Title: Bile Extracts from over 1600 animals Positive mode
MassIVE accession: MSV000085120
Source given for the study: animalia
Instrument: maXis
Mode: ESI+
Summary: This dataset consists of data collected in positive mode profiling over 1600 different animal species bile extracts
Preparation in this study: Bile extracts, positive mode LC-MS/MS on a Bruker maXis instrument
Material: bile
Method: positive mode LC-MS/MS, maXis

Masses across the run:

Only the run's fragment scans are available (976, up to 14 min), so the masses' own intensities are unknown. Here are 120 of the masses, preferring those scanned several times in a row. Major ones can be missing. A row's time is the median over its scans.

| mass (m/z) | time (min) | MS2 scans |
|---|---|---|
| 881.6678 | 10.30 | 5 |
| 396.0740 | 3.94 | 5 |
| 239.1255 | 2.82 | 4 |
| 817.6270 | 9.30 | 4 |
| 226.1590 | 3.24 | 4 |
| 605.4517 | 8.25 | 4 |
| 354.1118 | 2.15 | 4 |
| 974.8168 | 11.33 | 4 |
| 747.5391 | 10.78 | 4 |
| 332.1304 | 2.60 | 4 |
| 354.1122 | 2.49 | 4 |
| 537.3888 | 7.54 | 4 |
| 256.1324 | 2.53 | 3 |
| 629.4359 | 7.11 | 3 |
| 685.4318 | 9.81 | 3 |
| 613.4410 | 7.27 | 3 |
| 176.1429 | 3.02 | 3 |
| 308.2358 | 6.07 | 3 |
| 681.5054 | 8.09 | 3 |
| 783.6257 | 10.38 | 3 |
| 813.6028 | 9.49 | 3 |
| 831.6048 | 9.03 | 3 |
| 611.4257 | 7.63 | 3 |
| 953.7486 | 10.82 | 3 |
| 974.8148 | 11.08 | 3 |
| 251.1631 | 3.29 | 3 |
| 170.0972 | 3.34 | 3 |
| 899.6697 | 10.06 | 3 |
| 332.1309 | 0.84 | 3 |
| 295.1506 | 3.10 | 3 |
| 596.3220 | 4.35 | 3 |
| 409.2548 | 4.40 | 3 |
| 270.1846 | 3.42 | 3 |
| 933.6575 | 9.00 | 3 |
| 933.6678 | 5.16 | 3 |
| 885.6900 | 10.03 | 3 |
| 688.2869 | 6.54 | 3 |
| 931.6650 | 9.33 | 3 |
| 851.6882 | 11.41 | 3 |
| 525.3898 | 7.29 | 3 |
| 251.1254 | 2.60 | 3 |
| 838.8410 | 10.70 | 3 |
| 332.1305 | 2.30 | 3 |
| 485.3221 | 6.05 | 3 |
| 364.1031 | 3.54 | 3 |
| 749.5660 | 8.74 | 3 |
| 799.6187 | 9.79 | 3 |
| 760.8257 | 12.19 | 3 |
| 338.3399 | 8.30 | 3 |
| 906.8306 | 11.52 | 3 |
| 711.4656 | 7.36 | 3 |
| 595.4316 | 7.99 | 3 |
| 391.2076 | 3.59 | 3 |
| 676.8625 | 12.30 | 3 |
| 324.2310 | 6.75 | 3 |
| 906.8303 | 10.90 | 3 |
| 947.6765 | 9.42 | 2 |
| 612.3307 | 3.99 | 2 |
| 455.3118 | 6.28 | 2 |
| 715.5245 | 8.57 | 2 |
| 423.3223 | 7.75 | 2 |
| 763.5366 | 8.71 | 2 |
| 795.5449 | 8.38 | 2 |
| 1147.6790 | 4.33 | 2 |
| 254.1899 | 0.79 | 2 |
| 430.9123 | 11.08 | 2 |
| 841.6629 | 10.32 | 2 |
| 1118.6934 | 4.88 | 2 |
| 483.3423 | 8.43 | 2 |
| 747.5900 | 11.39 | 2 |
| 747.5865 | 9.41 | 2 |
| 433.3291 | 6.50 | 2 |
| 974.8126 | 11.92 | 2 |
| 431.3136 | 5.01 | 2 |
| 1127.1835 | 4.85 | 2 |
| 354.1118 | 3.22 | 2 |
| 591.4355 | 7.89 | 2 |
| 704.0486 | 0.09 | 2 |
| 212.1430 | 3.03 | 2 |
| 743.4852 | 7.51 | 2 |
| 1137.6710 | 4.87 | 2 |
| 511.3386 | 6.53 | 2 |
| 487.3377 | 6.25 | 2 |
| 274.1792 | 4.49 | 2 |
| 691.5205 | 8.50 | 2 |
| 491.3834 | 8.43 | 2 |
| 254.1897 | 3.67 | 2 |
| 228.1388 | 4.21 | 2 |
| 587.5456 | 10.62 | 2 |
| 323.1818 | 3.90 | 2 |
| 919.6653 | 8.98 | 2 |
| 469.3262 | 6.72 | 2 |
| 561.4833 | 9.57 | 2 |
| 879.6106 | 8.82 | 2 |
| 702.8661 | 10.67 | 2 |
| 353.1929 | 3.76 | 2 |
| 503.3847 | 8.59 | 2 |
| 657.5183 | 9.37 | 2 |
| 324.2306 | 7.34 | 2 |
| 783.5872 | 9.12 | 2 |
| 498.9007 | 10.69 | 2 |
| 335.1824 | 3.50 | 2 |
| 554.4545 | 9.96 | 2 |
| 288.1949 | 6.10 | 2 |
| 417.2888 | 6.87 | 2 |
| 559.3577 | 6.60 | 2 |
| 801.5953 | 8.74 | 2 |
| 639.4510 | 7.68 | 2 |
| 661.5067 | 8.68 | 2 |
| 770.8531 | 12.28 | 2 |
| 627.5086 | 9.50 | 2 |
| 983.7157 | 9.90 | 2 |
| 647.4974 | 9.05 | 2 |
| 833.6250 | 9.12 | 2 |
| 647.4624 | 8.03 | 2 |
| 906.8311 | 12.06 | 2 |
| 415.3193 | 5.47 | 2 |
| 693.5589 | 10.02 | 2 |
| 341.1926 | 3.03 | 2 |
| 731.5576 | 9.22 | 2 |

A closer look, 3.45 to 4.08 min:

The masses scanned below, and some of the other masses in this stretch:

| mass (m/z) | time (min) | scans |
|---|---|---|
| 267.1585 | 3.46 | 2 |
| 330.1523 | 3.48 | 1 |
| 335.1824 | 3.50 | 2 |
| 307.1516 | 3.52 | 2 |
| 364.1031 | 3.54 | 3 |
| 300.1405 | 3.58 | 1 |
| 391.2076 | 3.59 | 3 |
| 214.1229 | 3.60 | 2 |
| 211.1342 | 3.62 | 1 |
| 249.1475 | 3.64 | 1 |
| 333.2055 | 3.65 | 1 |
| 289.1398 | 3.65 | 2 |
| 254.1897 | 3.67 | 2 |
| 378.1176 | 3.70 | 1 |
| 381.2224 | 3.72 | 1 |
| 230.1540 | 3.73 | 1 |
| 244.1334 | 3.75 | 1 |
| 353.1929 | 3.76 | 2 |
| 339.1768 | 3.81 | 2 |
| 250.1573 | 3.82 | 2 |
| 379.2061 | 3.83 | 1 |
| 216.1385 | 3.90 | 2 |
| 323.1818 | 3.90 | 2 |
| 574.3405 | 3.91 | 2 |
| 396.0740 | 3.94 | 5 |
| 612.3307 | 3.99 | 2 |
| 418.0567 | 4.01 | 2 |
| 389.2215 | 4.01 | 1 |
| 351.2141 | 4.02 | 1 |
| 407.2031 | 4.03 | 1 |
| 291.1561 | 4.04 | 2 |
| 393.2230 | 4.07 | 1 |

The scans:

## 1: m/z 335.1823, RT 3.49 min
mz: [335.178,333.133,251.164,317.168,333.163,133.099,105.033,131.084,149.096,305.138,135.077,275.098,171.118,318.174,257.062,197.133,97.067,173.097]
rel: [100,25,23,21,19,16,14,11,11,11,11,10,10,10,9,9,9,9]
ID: No confident formula. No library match.

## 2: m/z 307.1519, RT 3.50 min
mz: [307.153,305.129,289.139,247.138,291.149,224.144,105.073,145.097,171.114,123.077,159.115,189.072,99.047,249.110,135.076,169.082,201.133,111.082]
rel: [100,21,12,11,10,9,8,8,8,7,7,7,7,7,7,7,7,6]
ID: Ion formula probably C15H24NaO5+. The call may need more than this one scan.

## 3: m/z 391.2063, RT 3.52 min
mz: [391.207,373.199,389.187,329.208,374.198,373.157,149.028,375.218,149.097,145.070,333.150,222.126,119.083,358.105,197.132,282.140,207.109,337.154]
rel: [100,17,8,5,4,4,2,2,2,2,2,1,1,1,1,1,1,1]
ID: Mass differences fit H2O to 373.199. Assigned ions: 373.199 C20H30NaO5+, 329.208 C19H30NaO3+, 149.097 C10H13O+. Ion formula probably C20H32NaO6+. Estimated probability 0.66.

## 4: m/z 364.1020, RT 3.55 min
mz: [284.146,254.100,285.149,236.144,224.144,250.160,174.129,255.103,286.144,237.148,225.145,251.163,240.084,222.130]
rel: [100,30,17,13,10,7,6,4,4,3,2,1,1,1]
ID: Mass differences fit SO3 to 284.146. Candidate ion formulas, none certain: C18H22NO3S2+ 0.66. Top candidate: [M+H]+ of C18H21NO3S2. Assuming C18H22NO3S2+: assigned ions: 284.146 C18H22NS+, 254.100 C16H16NS+, 236.144 C17H18N+. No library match.

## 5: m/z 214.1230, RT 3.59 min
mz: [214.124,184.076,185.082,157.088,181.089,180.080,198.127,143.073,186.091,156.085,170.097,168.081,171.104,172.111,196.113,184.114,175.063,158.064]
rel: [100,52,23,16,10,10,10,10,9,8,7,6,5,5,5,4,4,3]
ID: Assigned ions: 186.091 C12H12NO+, 184.076 C12H10NO+, 180.080 C13H10N+, 170.097 C12H12N+. Level 4: C14H16NO+.

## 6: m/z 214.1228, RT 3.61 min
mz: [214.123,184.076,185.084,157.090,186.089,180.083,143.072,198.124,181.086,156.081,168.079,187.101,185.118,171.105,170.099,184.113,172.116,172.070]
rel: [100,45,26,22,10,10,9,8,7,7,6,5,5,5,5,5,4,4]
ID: Mass differences fit CH2O to 184.113. By mass alone: 156.081 C11H10N+. No confident formula. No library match.

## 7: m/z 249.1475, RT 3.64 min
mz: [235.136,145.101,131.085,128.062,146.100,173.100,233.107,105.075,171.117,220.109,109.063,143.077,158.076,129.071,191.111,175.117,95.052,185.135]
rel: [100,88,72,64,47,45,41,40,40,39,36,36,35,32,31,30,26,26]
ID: By mass alone: 145.101 C11H13+. No confident formula. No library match.

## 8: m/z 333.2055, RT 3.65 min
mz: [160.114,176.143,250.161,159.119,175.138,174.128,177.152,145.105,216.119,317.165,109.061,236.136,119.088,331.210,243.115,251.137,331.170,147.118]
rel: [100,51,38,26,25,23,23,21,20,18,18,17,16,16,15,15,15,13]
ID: Ion formula probably C20H29O4+. This ion alone may not settle the call. Some main peaks are unassigned, so the spectrum may be mixed.

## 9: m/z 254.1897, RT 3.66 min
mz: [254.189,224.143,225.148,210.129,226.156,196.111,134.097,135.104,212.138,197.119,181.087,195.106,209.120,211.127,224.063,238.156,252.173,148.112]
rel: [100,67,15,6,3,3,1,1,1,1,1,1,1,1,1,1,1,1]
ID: The ion is C18H24N+. Estimated probability 1.00.

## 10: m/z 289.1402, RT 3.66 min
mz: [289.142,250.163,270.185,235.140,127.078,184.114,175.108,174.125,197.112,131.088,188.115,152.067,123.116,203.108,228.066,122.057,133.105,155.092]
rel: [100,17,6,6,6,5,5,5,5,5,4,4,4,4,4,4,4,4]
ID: No confident formula. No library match.

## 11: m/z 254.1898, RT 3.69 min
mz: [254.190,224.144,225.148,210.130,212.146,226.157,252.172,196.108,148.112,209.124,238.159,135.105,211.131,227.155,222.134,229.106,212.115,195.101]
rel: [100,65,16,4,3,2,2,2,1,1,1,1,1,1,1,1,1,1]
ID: Candidate ion formulas, none certain: C18H24N+ 0.81. Top candidate: [M+H]+ of C18H23N. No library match.

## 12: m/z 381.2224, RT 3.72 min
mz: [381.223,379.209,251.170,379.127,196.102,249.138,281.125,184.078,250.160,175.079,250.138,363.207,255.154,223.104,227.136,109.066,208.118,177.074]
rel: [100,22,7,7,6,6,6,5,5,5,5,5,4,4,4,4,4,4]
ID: By mass alone: 109.066 C7H9O+. No confident formula. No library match.

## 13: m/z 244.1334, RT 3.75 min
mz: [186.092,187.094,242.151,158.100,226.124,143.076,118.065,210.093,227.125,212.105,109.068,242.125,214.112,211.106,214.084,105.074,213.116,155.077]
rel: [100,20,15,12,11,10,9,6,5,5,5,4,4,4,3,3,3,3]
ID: Mass differences fit H2O to 226.124. Ion C15H18NO2+, likely [M+H]+ of C15H17NO2; structure open. Estimated probability 0.87.

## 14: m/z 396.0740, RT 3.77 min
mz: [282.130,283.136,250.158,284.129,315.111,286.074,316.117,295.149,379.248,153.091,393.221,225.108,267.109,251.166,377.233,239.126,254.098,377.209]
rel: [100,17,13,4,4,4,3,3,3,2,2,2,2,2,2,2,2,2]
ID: Candidate ion formulas, none certain: C12H23NNaO8S2+ 0.24. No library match.

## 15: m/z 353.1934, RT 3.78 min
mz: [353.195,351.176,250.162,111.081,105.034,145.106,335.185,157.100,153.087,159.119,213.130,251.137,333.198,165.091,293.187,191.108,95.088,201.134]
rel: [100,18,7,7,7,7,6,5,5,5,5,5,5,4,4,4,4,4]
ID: Mass differences fit H2O to 335.185. No confident formula. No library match.

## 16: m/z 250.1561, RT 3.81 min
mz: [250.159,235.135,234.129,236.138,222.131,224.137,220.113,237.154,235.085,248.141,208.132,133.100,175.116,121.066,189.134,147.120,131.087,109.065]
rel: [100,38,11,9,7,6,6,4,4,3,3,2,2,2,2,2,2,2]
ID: Ion formula probably C18H20N+. A better scan would help confirm this. Estimated probability 0.79.

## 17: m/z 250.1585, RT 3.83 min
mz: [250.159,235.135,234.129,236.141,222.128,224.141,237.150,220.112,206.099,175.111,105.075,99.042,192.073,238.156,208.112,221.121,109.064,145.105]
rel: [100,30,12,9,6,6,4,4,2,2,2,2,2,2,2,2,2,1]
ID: Ion formula probably C18H20N+. Estimated probability 0.80.

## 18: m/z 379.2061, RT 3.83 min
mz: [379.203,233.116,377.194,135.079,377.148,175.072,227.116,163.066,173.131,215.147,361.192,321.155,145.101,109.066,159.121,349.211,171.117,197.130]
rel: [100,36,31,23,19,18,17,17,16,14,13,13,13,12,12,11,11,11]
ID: By mass alone: 171.117 C13H15+, 109.066 C7H9O+. No confident formula. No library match.

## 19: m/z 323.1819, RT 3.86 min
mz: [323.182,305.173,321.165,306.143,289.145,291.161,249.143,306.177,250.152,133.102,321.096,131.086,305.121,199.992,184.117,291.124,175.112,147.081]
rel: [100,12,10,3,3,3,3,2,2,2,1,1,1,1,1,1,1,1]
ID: Mass differences fit H2O to 305.173. By mass alone: 131.086 C10H11+. Candidate ion formulas, none certain: C13H27N2O7+ 0.30; C16H28NaO5+ 0.09. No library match.

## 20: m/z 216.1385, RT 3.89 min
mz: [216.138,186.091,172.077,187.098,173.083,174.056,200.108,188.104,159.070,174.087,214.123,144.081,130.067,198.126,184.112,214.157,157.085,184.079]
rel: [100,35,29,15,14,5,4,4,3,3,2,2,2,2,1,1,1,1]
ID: Ion C14H18NO+, likely [M+H]+ of C14H17NO; structure open. Estimated probability 0.97. Class: Quinolines and derivatives.

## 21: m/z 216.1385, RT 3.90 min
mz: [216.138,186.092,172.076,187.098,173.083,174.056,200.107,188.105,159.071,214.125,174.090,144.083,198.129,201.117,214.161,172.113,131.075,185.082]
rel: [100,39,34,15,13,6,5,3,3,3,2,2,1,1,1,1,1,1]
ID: Ion C14H18NO+, likely [M+H]+ of C14H17NO; structure open. Estimated probability 0.97.

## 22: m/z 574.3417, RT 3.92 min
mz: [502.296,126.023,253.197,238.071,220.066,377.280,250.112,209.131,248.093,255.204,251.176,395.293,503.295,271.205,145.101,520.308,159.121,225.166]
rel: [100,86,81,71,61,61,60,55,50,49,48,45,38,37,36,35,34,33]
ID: Mass differences fit 3 H2O to 520.308. [M+H]+ of C29H51NO8S; probably CC(CCC(O)C(C)C(=O)NCCS(=O)(=O)O)C1CCC2C3C(O)CC4CC(O)CCC4(C)C3CC(O)C12C or a near isomer. Estimated probability 0.84.

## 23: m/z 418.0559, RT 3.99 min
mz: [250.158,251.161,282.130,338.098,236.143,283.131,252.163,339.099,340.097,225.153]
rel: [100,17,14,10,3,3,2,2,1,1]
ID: Candidate ion formulas, none certain: C19H21BrN3OS+ 0.16. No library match.

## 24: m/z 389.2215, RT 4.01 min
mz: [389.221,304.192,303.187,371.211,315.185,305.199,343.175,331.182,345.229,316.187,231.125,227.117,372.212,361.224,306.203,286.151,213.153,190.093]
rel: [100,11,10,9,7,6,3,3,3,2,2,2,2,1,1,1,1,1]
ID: Mass differences fit H2O to 371.211. Candidate ion formulas, none certain: C17H33N4O4S+ 0.11. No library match.

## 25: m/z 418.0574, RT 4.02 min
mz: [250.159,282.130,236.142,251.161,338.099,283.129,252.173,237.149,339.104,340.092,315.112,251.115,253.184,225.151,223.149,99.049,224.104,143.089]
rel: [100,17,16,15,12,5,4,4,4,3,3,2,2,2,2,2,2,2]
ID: Mass differences fit SO3 to 338.099. Candidate ion formulas, none certain: C19H21BrN3OS+ 0.25. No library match.

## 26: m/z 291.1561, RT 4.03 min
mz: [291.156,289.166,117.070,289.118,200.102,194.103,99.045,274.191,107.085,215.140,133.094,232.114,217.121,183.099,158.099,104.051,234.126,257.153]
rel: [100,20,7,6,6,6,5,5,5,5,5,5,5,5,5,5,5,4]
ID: By mass alone: 99.045 C5H7O2+. No confident formula. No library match.

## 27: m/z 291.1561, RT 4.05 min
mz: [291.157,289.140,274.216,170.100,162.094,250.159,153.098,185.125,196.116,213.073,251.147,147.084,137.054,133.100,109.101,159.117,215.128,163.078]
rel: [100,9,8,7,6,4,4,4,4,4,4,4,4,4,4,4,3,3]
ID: By mass alone: 159.117 C12H15+, 109.101 C8H13+. No confident formula. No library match.

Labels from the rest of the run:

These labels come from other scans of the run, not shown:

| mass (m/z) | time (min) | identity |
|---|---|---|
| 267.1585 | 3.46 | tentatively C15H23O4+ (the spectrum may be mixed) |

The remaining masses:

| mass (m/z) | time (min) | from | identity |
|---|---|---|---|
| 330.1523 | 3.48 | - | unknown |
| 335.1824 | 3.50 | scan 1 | unknown |
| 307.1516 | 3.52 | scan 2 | tentatively C15H24NaO5+ |
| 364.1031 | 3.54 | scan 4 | unknown |
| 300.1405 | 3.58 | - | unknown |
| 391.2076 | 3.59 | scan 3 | tentatively C20H32NaO6+ |
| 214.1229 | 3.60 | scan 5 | C14H16NO+ |
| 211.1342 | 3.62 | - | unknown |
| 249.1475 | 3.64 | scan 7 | unknown |
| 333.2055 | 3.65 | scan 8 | tentatively C20H29O4+ (the spectrum may be mixed) |
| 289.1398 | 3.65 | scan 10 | unknown |
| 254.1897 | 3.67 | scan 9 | C18H24N+ |
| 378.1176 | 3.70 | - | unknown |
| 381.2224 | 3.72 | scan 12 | unknown |
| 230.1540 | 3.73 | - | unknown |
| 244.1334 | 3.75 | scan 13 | probably C15H17NO2 [M+H]+ |
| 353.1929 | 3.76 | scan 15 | unknown |
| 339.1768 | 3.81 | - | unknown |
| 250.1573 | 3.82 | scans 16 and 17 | tentatively C18H20N+ |
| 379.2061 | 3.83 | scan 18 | unknown |
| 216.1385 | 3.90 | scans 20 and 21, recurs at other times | probably C14H17NO [M+H]+ (perhaps background, or a peak's tail) |
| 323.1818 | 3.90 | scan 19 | unknown |
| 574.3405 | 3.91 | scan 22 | likely CC(CCC(O)C(C)C(=O)NCCS(=O)(=O)O)C1CCC2C3C(O)CC4CC(O)CCC4(C)C3CC(O)C12C or an isomer, C29H51NO8S [M+H]+ |
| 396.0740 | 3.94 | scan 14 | unknown |
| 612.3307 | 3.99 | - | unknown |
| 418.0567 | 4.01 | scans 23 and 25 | unknown |
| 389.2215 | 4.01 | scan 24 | unknown |
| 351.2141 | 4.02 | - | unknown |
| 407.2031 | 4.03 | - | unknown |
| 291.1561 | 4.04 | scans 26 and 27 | unknown |
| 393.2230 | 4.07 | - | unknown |